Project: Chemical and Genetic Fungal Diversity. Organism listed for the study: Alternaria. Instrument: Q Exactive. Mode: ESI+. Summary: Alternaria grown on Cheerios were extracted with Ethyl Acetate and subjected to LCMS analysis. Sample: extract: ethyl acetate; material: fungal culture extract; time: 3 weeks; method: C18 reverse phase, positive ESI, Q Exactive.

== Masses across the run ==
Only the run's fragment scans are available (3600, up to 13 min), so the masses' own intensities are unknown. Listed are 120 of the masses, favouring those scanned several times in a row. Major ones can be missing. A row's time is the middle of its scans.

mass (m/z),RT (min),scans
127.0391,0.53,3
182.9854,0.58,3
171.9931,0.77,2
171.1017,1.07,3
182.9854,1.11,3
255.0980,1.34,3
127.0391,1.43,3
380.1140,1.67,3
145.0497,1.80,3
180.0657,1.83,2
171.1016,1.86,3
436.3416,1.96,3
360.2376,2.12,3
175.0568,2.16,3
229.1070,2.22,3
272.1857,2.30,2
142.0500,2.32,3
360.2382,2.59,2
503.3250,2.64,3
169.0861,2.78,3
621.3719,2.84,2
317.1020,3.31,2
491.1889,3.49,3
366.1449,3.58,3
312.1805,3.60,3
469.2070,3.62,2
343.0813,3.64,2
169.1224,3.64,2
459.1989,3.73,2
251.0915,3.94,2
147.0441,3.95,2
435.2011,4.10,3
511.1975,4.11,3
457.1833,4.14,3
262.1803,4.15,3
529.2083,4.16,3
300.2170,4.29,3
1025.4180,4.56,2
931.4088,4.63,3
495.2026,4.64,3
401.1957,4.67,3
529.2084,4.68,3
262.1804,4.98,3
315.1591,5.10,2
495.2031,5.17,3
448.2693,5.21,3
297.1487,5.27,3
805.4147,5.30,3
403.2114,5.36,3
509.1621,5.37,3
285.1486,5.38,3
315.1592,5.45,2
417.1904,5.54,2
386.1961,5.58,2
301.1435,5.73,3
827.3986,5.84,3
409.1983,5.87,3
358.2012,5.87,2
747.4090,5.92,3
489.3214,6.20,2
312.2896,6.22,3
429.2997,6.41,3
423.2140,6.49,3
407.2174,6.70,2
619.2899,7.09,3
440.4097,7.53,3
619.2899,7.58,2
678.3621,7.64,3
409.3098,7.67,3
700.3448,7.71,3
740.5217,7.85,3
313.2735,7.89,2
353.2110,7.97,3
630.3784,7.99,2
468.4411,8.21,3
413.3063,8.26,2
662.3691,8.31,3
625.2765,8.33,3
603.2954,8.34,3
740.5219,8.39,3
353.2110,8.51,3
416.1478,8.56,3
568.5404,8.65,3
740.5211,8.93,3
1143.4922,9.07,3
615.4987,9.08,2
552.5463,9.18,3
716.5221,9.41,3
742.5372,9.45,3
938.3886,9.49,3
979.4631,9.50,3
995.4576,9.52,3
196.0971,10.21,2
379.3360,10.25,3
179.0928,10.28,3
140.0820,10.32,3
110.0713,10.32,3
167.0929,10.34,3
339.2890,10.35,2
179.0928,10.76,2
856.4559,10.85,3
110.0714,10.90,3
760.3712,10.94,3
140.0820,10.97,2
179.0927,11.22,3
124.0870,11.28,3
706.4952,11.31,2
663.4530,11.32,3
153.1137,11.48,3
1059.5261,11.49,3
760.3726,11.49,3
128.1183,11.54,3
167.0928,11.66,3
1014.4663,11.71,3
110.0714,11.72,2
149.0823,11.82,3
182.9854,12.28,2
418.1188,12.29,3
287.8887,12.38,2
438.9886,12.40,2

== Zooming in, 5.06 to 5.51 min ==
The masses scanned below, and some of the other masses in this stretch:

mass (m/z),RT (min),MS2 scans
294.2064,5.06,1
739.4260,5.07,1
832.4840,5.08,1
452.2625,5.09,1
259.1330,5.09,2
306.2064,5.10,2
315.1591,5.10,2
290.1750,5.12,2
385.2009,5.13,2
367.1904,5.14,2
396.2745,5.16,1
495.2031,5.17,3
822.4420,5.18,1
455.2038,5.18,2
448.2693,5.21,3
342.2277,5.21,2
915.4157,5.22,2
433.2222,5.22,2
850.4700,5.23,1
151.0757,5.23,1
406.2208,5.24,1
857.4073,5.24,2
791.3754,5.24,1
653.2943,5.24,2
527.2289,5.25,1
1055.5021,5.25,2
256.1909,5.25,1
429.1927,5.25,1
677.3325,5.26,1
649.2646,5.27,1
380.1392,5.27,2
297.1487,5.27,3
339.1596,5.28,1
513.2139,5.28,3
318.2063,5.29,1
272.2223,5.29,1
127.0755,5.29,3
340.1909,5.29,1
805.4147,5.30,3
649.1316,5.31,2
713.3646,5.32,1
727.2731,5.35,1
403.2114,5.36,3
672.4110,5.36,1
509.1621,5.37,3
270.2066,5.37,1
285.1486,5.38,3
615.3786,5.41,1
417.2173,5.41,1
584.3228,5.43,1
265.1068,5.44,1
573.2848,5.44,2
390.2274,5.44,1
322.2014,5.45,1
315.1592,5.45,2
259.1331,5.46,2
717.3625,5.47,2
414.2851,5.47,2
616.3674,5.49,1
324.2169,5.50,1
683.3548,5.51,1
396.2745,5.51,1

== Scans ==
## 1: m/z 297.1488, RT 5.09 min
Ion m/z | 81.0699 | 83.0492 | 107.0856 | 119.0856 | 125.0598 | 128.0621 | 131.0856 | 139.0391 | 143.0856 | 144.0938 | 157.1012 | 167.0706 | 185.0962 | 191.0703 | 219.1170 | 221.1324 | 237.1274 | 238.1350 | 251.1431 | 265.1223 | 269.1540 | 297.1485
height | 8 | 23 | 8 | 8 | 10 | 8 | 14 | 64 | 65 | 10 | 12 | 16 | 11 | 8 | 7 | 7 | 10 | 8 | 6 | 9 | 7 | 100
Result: Ion formula C19H21O3+; adduct and structure open.
Peaks: 297.1485: C19H21O3+ precursor | 269.1540: C18H21O2+ loss of CO | 265.1223: C18H17O2+ loss of CH4O | 251.1431: C18H19O+ loss of CH2O2 | 238.1350: C17H18O+• | 237.1274: C17H17O+ loss of C2H4O2 | 221.1324: C17H17+ loss of C2H4O3 | 219.1170: C17H15+ loss of C2H6O3 | 191.0703: C11H11O3+ | 185.0962: C13H13O+ | 167.0706: C9H11O3+ | 157.1012: C12H13+ | 144.0938: C11H12+• | 143.0856: C11H11+ | 139.0391: C7H7O3+ | 131.0856: C10H11+ | 128.0621: C10H8+• | 125.0598: C7H9O2+ | 119.0856: C9H11+ | 107.0856: C8H11+ | 83.0492: C5H7O+ | 81.0699: C6H9+

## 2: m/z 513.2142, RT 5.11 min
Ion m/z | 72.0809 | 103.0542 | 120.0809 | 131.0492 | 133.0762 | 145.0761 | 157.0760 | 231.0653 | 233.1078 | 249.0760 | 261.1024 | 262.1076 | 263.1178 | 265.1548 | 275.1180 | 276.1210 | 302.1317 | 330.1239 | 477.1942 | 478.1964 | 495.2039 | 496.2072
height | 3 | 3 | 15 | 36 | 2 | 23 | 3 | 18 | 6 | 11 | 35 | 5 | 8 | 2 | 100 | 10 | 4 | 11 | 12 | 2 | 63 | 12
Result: Ion C29H29N4O5+, likely [M+H]+ of C29H28N4O5; structure open. Class: Carboxylic acids and derivatives.
Peaks: 495.2039: C29H27N4O4+ loss of H2O | 477.1942: C29H25N4O3+ loss of 2 H2O | 330.1239: C20H16N3O2+ | 275.1180: C18H15N2O+ | 263.1178: C17H15N2O+ | 261.1024: C17H13N2O+ | 249.0760: C13H13O5+ | 233.1078: C16H13N2+ | 231.0653: C13H11O4+ | 145.0761: C9H9N2+ | 131.0492: C9H7O+ | 120.0809: C8H10N+

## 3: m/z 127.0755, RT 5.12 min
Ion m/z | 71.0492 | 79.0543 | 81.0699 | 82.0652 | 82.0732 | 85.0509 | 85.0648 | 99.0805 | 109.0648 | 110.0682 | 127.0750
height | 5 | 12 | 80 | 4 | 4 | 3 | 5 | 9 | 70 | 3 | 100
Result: Ion formula C7H11O2+; adduct and structure open.
Peaks: 127.0750: C7H11O2+ precursor | 109.0648: C7H9O+ loss of H2O | 99.0805: C6H11O+ loss of CO | 85.0648: C5H9O+ loss of C2H2O | 81.0699: C6H9+ loss of CH2O2 | 79.0543: C6H7+ loss of CH4O2 | 71.0492: C4H7O+ loss of C3H4O

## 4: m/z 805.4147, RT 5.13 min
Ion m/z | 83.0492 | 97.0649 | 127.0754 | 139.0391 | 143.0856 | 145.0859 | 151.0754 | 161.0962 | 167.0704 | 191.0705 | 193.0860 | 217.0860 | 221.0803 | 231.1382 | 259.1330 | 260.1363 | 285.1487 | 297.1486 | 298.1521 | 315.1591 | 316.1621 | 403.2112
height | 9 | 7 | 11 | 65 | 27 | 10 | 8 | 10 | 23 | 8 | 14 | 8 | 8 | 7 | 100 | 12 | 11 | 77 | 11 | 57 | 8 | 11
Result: Ion formula probably C46H61O12+.
Peaks: 403.2112: C23H31O6+ | 315.1591: C19H23O4+ | 297.1486: C19H21O3+ | 285.1487: C18H21O3+ | 259.1330: C16H19O3+ | 231.1382: C15H19O2+ | 221.0803: C12H13O4+ | 217.0860: C13H13O3+ | 193.0860: C11H13O3+ | 191.0705: C11H11O3+ | 167.0704: C9H11O3+ | 161.0962: C11H13O+ | 151.0754: C9H11O2+ | 145.0859: C7H13O3+ | 143.0856: C11H11+ | 139.0391: C7H7O3+ | 127.0754: C7H11O2+ | 97.0649: C6H9O+ | 83.0492: C5H7O+

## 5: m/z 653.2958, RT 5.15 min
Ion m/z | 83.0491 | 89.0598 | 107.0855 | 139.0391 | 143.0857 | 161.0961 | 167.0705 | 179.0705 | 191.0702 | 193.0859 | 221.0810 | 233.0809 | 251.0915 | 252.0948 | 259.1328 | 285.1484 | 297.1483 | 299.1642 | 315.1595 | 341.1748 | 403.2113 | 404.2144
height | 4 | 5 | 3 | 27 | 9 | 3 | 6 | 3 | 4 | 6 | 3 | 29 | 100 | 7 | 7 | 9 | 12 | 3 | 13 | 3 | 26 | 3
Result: Ion formula probably C36H45O11+.
Peaks: 403.2113: C23H31O6+ | 315.1595: C19H23O4+ | 297.1483: C19H21O3+ | 285.1484: C18H21O3+ | 259.1328: C16H19O3+ | 251.0915: C13H15O5+ | 233.0809: C13H13O4+ | 193.0859: C11H13O3+ | 167.0705: C9H11O3+ | 143.0857: C11H11+ | 139.0391: C7H7O3+ | 89.0598: C4H9O2+ | 83.0491: C5H7O+

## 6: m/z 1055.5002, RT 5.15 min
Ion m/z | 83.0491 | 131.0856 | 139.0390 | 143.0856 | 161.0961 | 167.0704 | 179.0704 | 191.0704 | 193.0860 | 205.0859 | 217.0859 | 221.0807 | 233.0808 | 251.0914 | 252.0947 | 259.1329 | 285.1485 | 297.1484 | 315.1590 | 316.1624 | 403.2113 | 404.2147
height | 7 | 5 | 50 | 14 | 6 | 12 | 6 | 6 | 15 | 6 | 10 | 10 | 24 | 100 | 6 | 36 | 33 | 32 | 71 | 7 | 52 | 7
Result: Fragments with one fitting formula: 143.0856 C11H11+, 139.0390 C7H7O3+, 83.0491 C5H7O+. No confident formula. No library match.

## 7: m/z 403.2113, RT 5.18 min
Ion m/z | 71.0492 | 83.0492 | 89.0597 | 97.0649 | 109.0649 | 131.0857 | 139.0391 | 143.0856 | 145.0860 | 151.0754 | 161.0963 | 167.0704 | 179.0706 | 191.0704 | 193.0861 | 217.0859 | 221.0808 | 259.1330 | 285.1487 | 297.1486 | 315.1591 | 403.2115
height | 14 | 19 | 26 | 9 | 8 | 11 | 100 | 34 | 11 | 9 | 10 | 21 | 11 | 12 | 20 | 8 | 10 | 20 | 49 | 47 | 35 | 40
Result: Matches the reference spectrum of Citreoviridin. Formula C23H30O6, ion [M+H]+, structure COc1cc(=O)oc(C=CC=CC=CC(C)=CC2(C)OC(C)C(C)(O)C2O)c1C. Could also be Citreoviridin 1b (COc1cc(C=CC=CC=CC(C)=CC2(C)OC(C)C(C)(O)C2O)oc(=O)c1C).
Peaks: 403.2115: C23H31O6+ precursor | 315.1591: C19H23O4+ loss of C4H8O2 | 297.1486: C19H21O3+ | 285.1487: C18H21O3+ | 259.1330: C16H19O3+ | 221.0808: C12H13O4+ | 217.0859: C13H13O3+ | 193.0861: C11H13O3+ | 191.0704: C11H11O3+ | 179.0706: C10H11O3+ | 167.0704: C9H11O3+ | 161.0963: C11H13O+ | 151.0754: C9H11O2+ | 145.0860: C7H13O3+ | 143.0856: C11H11+ | 139.0391: C7H7O3+ | 131.0857: C10H11+ | 109.0649: C7H9O+ | 97.0649: C6H9O+ | 83.0492: C5H7O+ | 71.0492: C4H7O+

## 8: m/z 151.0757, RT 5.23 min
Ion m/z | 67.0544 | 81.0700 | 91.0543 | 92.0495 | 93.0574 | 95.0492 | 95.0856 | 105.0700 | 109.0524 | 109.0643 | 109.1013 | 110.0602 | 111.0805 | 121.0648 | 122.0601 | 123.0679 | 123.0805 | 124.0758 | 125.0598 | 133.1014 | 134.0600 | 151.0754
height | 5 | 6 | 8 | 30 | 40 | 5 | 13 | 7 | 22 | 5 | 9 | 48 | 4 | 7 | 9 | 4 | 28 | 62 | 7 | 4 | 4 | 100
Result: Ion formula C9H11O2+; adduct and structure open. Some main peaks are unassigned, so the spectrum may be mixed.

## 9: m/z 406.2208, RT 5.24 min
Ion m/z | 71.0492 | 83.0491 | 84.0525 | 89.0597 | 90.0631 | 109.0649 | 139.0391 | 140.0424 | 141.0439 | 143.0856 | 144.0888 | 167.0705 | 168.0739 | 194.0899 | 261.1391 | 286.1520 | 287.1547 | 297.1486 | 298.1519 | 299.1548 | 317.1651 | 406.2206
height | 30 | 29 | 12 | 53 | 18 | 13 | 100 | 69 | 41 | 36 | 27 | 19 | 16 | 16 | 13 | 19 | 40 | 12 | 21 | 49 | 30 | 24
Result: Ion formula probably C22H32NO6+. A better scan would help confirm this.

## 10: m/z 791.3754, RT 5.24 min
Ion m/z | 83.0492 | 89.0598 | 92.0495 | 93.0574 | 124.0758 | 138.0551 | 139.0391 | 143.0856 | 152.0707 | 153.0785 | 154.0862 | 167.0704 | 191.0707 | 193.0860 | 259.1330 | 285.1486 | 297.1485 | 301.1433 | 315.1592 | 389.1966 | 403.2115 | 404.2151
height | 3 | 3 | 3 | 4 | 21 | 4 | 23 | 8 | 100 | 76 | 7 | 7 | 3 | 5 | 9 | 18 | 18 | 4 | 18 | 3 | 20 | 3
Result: Fragments with one fitting formula: 154.0862 C8H12NO2+, 152.0707 C8H10NO2+, 143.0856 C11H11+, 139.0391 C7H7O3+, 124.0758 C7H10NO+. No confident formula. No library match.

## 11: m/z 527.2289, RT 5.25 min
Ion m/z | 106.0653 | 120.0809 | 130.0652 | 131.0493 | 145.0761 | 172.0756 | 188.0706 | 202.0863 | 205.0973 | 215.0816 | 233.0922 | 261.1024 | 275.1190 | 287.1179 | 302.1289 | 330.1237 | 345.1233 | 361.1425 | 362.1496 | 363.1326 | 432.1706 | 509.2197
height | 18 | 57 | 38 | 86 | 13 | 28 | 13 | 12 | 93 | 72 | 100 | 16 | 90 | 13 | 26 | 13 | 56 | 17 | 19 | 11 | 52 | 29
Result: Ion C30H31N4O5+, likely [M+H]+ of C30H30N4O5; structure open. Class: Carboxylic acids and derivatives.
Peaks: 509.2197: C30H29N4O4+ loss of H2O | 432.1706: C28H22N3O2+ | 363.1326: C21H19N2O4+ | 362.1496: C21H20N3O3+ | 345.1233: C21H17N2O3+ | 330.1237: C20H16N3O2+ | 302.1289: C19H16N3O+ | 287.1179: C19H15N2O+ | 275.1190: C18H15N2O+ | 261.1024: C17H13N2O+ | 233.0922: C12H13N2O3+ | 215.0816: C12H11N2O2+ | 205.0973: C11H13N2O2+ | 202.0863: C12H12NO2+ | 188.0706: C11H10NO2+ | 172.0756: C11H10NO+ | 145.0761: C9H9N2+ | 131.0493: C9H7O+ | 130.0652: C9H8N+ | 120.0809: C8H10N+ | 106.0653: C7H8N+

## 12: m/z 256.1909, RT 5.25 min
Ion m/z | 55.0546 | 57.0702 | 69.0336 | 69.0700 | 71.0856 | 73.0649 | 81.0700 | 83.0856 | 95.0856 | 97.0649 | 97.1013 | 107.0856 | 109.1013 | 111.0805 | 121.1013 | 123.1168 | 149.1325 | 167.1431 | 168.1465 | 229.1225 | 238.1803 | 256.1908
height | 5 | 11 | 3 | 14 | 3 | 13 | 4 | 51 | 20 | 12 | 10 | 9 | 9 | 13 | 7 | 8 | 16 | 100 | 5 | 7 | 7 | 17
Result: Ion formula C14H26NO3+; adduct and structure open.
Peaks: 256.1908: C14H26NO3+ precursor | 238.1803: C14H24NO2+ loss of H2O | 167.1431: C11H19O+ loss of C3H7NO2 | 149.1325: C11H17+ | 123.1168: C9H15+ | 121.1013: C9H13+ | 111.0805: C7H11O+ | 109.1013: C8H13+ | 107.0856: C8H11+ | 97.1013: C7H13+ | 97.0649: C6H9O+ | 95.0856: C7H11+ | 83.0856: C6H11+ | 81.0700: C6H9+ | 73.0649: C4H9O+ | 69.0700: C5H9+ | 57.0702: C4H9+ | 55.0546: C4H7+

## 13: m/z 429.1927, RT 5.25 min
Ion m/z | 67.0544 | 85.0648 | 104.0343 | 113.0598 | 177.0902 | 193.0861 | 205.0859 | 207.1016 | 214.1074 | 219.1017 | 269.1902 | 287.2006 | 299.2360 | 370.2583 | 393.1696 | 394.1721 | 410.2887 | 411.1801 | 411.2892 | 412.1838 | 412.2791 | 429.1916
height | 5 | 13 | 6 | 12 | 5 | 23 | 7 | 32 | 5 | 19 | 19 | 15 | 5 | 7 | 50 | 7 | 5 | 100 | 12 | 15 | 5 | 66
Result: Ion formula probably C24H29O7+. A better scan would help confirm this.
Peaks: 429.1916: C24H29O7+ precursor | 411.1801: C24H27O6+ loss of H2O | 393.1696: C24H25O5+ loss of 2 H2O | 269.1902: C19H25O+ | 219.1017: C13H15O3+ | 207.1016: C12H15O3+ | 205.0859: C12H13O3+ | 193.0861: C11H13O3+ | 177.0902: C11H13O2+ | 113.0598: C6H9O2+ | 85.0648: C5H9O+ | 67.0544: C5H7+

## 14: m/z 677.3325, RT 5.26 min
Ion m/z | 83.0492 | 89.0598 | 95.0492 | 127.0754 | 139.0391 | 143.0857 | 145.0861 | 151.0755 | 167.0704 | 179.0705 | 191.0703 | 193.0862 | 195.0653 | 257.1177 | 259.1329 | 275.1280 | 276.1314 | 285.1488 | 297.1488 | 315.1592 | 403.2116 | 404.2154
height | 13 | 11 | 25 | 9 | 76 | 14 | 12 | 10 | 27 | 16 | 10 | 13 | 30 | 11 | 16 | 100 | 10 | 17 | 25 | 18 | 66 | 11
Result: Tentative formulas, best first: C39H49O10+, score 0.66. Top candidate: [M+H]+ of C39H48O10. Assuming C39H49O10+: fragment formulas: 403.2116 C23H31O6+, 315.1592 C19H23O4+, 297.1488 C19H21O3+, 285.1488 C18H21O3+, 275.1280 C16H19O4+, 259.1329 C16H19O3+, 257.1177 C16H17O3+, 195.0653 C10H11O4+, 193.0862 C11H13O3+, 191.0703 C11H11O3+, 179.0705 C10H11O3+, 167.0704 C9H11O3+, 151.0755 C9H11O2+, 145.0861 C7H13O3+, 143.0857 C11H11+, 139.0391 C7H7O3+, 127.0754 C7H11O2+, 95.0492 C6H7O+, 83.0492 C5H7O+. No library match.

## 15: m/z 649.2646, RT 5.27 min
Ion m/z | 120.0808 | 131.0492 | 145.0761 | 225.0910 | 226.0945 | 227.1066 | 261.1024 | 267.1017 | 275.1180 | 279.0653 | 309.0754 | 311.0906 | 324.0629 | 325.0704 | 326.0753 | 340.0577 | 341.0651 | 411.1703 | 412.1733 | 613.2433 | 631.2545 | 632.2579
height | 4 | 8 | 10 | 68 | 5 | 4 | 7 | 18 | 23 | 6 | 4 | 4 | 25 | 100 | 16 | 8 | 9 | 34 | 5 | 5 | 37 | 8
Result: Precursor loses H2O to 631.2545. Fragments with one fitting formula: 145.0761 C9H9N2+. Tentative formulas, best first: C29H41N6O9S+, score 0.11; C37H37N4O7+, score 0.10. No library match.

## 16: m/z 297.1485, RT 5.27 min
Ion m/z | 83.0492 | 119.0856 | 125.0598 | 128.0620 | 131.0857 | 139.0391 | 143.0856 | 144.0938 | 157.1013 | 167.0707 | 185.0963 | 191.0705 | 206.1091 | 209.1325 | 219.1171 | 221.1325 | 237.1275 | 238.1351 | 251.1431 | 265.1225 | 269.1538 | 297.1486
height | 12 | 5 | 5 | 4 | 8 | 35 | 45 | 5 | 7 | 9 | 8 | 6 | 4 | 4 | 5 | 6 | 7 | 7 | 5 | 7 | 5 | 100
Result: Ion formula C19H21O3+; adduct and structure open.
Peaks: 297.1486: C19H21O3+ precursor | 269.1538: C18H21O2+ loss of CO | 265.1225: C18H17O2+ loss of CH4O | 251.1431: C18H19O+ loss of CH2O2 | 238.1351: C17H18O+• | 237.1275: C17H17O+ loss of C2H4O2 | 221.1325: C17H17+ loss of C2H4O3 | 219.1171: C17H15+ loss of C2H6O3 | 209.1325: C16H17+ loss of C3H4O3 | 191.0705: C11H11O3+ | 185.0963: C13H13O+ | 167.0707: C9H11O3+ | 157.1013: C12H13+ | 144.0938: C11H12+• | 143.0856: C11H11+ | 139.0391: C7H7O3+ | 131.0857: C10H11+ | 125.0598: C7H9O2+ | 119.0856: C9H11+ | 83.0492: C5H7O+

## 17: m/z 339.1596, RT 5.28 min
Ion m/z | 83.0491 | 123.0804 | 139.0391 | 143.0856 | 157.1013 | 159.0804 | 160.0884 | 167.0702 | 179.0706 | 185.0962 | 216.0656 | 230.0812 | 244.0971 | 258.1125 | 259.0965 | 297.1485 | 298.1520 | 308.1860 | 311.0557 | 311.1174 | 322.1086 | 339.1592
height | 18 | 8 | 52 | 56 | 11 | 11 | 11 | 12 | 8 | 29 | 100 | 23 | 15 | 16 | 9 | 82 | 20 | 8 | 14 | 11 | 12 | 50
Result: Ion formula probably C21H23O4+.
Peaks: 339.1592: C21H23O4+ precursor | 297.1485: C19H21O3+ loss of C2H2O | 259.0965: C15H15O4+ loss of C6H8 | 185.0962: C13H13O+ | 179.0706: C10H11O3+ | 167.0702: C9H11O3+ | 160.0884: C11H12O+• | 159.0804: C11H11O+ | 157.1013: C12H13+ | 143.0856: C11H11+ | 139.0391: C7H7O3+ | 123.0804: C8H11O+ | 83.0491: C5H7O+

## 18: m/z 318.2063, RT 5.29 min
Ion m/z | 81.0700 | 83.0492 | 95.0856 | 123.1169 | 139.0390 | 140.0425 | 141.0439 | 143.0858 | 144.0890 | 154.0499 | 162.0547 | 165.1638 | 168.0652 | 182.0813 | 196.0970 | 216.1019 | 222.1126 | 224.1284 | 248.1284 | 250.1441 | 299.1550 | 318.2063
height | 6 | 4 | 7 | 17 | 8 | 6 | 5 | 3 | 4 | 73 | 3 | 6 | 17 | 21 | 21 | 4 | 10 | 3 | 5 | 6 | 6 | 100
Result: Ion formula C19H28NO3+; adduct and structure open.
Peaks: 318.2063: C19H28NO3+ precursor | 250.1441: C14H20NO3+ loss of C5H8 | 248.1284: C14H18NO3+ loss of C5H10 | 224.1284: C12H18NO3+ loss of C7H10 | 222.1126: C12H16NO3+ loss of C7H12 | 216.1019: C13H14NO2+ | 196.0970: C10H14NO3+ | 182.0813: C9H12NO3+ | 168.0652: C8H10NO3+ | 165.1638: C12H21+ | 162.0547: C9H8NO2+ | 154.0499: C7H8NO3+ | 143.0858: C11H11+ | 139.0390: C7H7O3+ | 123.1169: C9H15+ | 95.0856: C7H11+ | 83.0492: C5H7O+ | 81.0700: C6H9+

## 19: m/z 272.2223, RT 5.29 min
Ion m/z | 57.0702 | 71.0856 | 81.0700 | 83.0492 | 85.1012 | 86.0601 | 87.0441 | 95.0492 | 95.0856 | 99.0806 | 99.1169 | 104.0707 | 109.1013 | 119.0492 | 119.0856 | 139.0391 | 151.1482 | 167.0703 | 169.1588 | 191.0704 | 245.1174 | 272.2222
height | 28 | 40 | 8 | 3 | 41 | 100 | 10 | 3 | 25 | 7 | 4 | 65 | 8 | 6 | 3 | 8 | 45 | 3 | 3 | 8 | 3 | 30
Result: Ion C15H30NO3+, likely [M+H]+ of C15H29NO3; structure open. Class: Carboxylic acids and derivatives.
Peaks: 272.2222: C15H30NO3+ precursor | 151.1482: C11H19+ | 119.0492: C8H7O+ | 109.1013: C8H13+ | 104.0707: C4H10NO2+ | 99.0806: C6H11O+ | 95.0856: C7H11+ | 87.0441: C4H7O2+ | 86.0601: C4H8NO+ | 85.1012: C6H13+ | 81.0700: C6H9+ | 71.0856: C5H11+ | 57.0702: C4H9+

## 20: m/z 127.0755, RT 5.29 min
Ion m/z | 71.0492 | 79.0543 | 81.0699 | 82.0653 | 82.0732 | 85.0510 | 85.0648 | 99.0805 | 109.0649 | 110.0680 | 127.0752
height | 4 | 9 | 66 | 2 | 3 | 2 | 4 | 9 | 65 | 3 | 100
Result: Ion formula C7H11O2+; adduct and structure open.
Peaks: 127.0752: C7H11O2+ precursor | 109.0649: C7H9O+ loss of H2O | 99.0805: C6H11O+ loss of CO | 85.0648: C5H9O+ loss of C2H2O | 81.0699: C6H9+ loss of CH2O2 | 79.0543: C6H7+ loss of CH4O2 | 71.0492: C4H7O+ loss of C3H4O

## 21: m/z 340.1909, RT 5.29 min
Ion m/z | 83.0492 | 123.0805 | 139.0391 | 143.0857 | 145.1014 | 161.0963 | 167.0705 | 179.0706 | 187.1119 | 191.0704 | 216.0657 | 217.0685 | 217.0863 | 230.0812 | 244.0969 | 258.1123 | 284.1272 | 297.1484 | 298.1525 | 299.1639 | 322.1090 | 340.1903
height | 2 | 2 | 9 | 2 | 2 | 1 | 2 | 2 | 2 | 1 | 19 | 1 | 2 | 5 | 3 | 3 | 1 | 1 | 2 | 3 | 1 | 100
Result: Ion formula C21H26NO3+; adduct and structure open.
Peaks: 340.1903: C21H26NO3+ precursor | 299.1639: C19H23O3+ loss of C2H3N | 297.1484: C19H21O3+ loss of C2H5N | 284.1272: C17H18NO3+ loss of C4H8 | 258.1123: C15H16NO3+ loss of C6H10 | 244.0969: C14H14NO3+ loss of C7H12 | 230.0812: C13H12NO3+ | 217.0863: C13H13O3+ | 216.0657: C12H10NO3+ | 191.0704: C11H11O3+ | 187.1119: C13H15O+ | 179.0706: C10H11O3+ | 167.0705: C9H11O3+ | 161.0963: C11H13O+ | 145.1014: C11H13+ | 143.0857: C11H11+ | 139.0391: C7H7O3+ | 123.0805: C8H11O+ | 83.0492: C5H7O+

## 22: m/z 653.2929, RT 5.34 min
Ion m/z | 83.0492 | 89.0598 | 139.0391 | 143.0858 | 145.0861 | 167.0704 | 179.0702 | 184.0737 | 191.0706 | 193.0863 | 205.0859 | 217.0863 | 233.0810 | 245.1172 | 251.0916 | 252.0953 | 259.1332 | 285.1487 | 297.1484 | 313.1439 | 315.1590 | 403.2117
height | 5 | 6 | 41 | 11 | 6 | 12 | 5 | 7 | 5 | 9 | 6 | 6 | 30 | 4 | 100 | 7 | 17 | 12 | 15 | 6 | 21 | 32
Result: Ion formula probably C36H45O11+.
Peaks: 403.2117: C23H31O6+ | 315.1590: C19H23O4+ | 313.1439: C19H21O4+ | 297.1484: C19H21O3+ | 285.1487: C18H21O3+ | 259.1332: C16H19O3+ | 251.0916: C13H15O5+ | 245.1172: C15H17O3+ | 233.0810: C13H13O4+ | 217.0863: C13H13O3+ | 205.0859: C12H13O3+ | 193.0863: C11H13O3+ | 191.0706: C11H11O3+ | 179.0702: C10H11O3+ | 167.0704: C9H11O3+ | 145.0861: C7H13O3+ | 143.0858: C11H11+ | 139.0391: C7H7O3+ | 89.0598: C4H9O2+ | 83.0492: C5H7O+

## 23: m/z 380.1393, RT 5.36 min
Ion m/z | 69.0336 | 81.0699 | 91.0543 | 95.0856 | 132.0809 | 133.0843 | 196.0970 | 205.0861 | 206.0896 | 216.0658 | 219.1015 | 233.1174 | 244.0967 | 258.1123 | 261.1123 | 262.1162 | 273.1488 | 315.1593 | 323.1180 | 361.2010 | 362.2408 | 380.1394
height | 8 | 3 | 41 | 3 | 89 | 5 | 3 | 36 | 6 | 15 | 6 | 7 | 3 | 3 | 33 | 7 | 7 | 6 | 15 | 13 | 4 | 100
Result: Benzomalvin B, CN1C(=O)c2ccccc2-n2c(nc3ccccc3c2=O)C1=Cc1ccccc1; C24H17N3O2, [M+H]+. No standard was run. Class: Pyrimidodiazepines.
Peaks: 380.1394: C24H18N3O2+ precursor | 323.1180: C22H15N2O+ loss of C2H3NO | 132.0809: C9H10N+ | 91.0543: C7H7+ benzyl/tropylium | 69.0336: C4H5O+
Structure candidates for C24H17N3O2 [M+H]+, most likely first: 94% Benzomalvin B, CN1C(=O)c2ccccc2-n2c(nc3ccccc3c2=O)C1=Cc1ccccc1 | 6% none of these

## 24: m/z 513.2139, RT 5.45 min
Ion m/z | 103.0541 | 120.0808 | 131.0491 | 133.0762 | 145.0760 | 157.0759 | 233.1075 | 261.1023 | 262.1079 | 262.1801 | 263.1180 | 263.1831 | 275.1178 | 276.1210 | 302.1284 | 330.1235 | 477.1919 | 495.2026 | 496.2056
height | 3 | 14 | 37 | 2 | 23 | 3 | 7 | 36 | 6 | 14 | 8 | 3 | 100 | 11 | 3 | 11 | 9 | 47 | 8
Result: Ion C29H29N4O5+, likely [M+H]+ of C29H28N4O5; structure open.
Peaks: 495.2026: C29H27N4O4+ loss of H2O | 477.1919: C29H25N4O3+ loss of 2 H2O | 330.1235: C20H16N3O2+ | 275.1178: C18H15N2O+ | 263.1180: C17H15N2O+ | 261.1023: C17H13N2O+ | 233.1075: C16H13N2+ | 145.0760: C9H9N2+ | 131.0491: C9H7O+ | 120.0808: C8H10N+

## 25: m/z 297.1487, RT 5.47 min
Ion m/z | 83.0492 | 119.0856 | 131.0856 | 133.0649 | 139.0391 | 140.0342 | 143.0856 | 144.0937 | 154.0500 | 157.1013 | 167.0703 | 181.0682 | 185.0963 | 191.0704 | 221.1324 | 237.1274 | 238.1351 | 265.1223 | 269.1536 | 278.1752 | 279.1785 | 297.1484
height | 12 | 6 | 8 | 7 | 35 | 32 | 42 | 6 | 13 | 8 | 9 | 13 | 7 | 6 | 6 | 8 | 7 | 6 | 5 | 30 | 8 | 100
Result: Ion formula C19H21O3+; adduct and structure open.
Peaks: 297.1484: C19H21O3+ precursor | 269.1536: C18H21O2+ loss of CO | 265.1223: C18H17O2+ loss of CH4O | 238.1351: C17H18O+• | 237.1274: C17H17O+ loss of C2H4O2 | 221.1324: C17H17+ loss of C2H4O3 | 191.0704: C11H11O3+ | 185.0963: C13H13O+ | 167.0703: C9H11O3+ | 157.1013: C12H13+ | 144.0937: C11H12+• | 143.0856: C11H11+ | 139.0391: C7H7O3+ | 133.0649: C9H9O+ | 131.0856: C10H11+ | 119.0856: C9H11+ | 83.0492: C5H7O+

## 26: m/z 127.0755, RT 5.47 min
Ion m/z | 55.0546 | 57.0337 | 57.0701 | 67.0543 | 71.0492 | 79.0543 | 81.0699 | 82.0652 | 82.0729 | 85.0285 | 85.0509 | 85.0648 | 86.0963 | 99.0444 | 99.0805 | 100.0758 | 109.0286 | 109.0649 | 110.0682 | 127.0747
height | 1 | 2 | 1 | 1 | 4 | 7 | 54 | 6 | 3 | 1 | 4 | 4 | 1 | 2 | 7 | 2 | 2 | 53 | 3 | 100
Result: Ion formula C7H11O2+; adduct and structure open. Possibly formed in the source.
Peaks: 127.0747: C7H11O2+ precursor | 109.0649: C7H9O+ loss of H2O | 99.0805: C6H11O+ loss of CO | 85.0648: C5H9O+ loss of C2H2O | 81.0699: C6H9+ loss of CH2O2 | 79.0543: C6H7+ loss of CH4O2 | 71.0492: C4H7O+ loss of C3H4O | 57.0337: C3H5O+ loss of C4H6O

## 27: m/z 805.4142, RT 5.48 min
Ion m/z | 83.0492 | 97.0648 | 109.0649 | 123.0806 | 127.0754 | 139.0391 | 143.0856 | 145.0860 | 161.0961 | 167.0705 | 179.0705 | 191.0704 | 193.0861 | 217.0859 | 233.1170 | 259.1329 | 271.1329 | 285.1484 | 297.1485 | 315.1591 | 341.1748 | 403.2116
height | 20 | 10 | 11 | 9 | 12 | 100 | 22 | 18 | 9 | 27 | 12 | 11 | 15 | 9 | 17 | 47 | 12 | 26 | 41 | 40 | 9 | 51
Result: This mass peaks at the same time as that of scan 7, and the two masses fit one molecule, C23H30O6, as [M+H]+ there and [2M+H]+ here. So this ion is probably C46H61O12+.
Peaks: 403.2116: C23H31O6+ | 341.1748: C21H25O4+ | 315.1591: C19H23O4+ | 297.1485: C19H21O3+ | 285.1484: C18H21O3+ | 271.1329: C17H19O3+ | 259.1329: C16H19O3+ | 233.1170: C14H17O3+ | 217.0859: C13H13O3+ | 193.0861: C11H13O3+ | 191.0704: C11H11O3+ | 179.0705: C10H11O3+ | 167.0705: C9H11O3+ | 161.0961: C11H13O+ | 145.0860: C7H13O3+ | 143.0856: C11H11+ | 139.0391: C7H7O3+ | 127.0754: C7H11O2+ | 123.0806: C8H11O+ | 109.0649: C7H9O+ | 97.0648: C6H9O+ | 83.0492: C5H7O+

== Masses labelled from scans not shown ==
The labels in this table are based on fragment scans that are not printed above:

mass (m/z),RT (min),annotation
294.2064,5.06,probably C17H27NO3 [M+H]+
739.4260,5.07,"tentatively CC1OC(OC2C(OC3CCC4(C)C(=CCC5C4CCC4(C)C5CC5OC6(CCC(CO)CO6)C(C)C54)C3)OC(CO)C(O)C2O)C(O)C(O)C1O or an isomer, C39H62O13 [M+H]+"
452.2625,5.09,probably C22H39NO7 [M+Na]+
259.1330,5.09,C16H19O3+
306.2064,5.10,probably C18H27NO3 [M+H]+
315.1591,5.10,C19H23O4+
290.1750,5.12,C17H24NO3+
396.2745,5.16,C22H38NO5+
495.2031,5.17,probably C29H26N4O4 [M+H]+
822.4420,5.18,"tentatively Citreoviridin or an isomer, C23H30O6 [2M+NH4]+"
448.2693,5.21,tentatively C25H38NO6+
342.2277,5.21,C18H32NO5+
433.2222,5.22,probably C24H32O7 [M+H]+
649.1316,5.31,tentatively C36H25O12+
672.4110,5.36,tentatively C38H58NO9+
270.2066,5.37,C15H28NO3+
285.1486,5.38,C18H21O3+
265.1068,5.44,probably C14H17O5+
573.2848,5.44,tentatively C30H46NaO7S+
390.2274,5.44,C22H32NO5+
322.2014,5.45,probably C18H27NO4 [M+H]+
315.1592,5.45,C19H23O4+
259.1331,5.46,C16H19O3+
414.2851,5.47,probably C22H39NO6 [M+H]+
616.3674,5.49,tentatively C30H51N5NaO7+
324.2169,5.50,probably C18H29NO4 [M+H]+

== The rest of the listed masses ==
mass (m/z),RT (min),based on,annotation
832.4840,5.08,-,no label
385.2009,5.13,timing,probably [M+H-H2O]+ of the molecule that gives 822.4420 (tentatively Citreoviridin or an isomer)
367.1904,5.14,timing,probably [M+H-2H2O]+ of the molecule that gives 822.4420 (tentatively Citreoviridin or an isomer)
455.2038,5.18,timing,probably [M+Na]+ of the molecule that gives 433.2222 (C24H32O7)
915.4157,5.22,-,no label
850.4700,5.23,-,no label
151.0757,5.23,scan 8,probably C9H11O2+ (the spectrum may be mixed)
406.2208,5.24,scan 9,tentatively C22H32NO6+
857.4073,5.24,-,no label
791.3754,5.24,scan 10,no label
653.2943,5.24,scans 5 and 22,tentatively C36H45O11+
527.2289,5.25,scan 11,probably C30H30N4O5 [M+H]+
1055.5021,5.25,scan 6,no label
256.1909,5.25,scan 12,C14H26NO3+
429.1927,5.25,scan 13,tentatively C24H29O7+
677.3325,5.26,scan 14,no label
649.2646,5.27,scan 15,no label
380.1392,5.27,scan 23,"Benzomalvin B, C24H17N3O2 [M+H]+"
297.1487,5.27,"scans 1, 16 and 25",C19H21O3+
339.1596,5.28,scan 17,tentatively C21H23O4+
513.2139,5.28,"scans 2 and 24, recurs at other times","probably C29H28N4O5 [M+H]+ (perhaps background, or a peak's tail)"
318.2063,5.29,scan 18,C19H28NO3+
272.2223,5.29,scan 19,probably C15H29NO3 [M+H]+
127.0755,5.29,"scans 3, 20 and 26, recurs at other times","C7H11O2+ (perhaps background, or a peak's tail)"
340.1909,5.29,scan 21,C21H26NO3+
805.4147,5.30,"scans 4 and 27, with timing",probably [2M+H]+ of the molecule that gives 403.2114 (putatively Citreoviridin or an isomer)
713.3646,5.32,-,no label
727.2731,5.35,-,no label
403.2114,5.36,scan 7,"putatively Citreoviridin or an isomer, C23H30O6 [M+H]+"
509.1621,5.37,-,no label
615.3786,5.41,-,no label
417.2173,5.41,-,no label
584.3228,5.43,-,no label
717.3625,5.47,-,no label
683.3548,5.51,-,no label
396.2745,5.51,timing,probably [M+H-H2O]+ of the molecule that gives 414.2851 (C22H39NO6)

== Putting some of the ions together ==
- At 5.18 min, 3 masses probably come from one molecule, tentatively Citreoviridin or an isomer (C23H30O6): 822.4420 [2M+NH4]+, 385.2009 [M+H-H2O]+ and 367.1904 [M+H-2H2O]+.
- At 5.22 min, 2 masses probably come from one molecule, C24H32O7: 433.2222 [M+H]+ and 455.2038 [M+Na]+.
- At 5.36 min, 2 masses probably come from one molecule, putatively Citreoviridin or an isomer (C23H30O6): 403.2114 [M+H]+ and 805.4147 [2M+H]+.
- At 5.47 min, 2 masses probably come from one molecule, C22H39NO6: 414.2851 [M+H]+ and 396.2745 [M+H-H2O]+.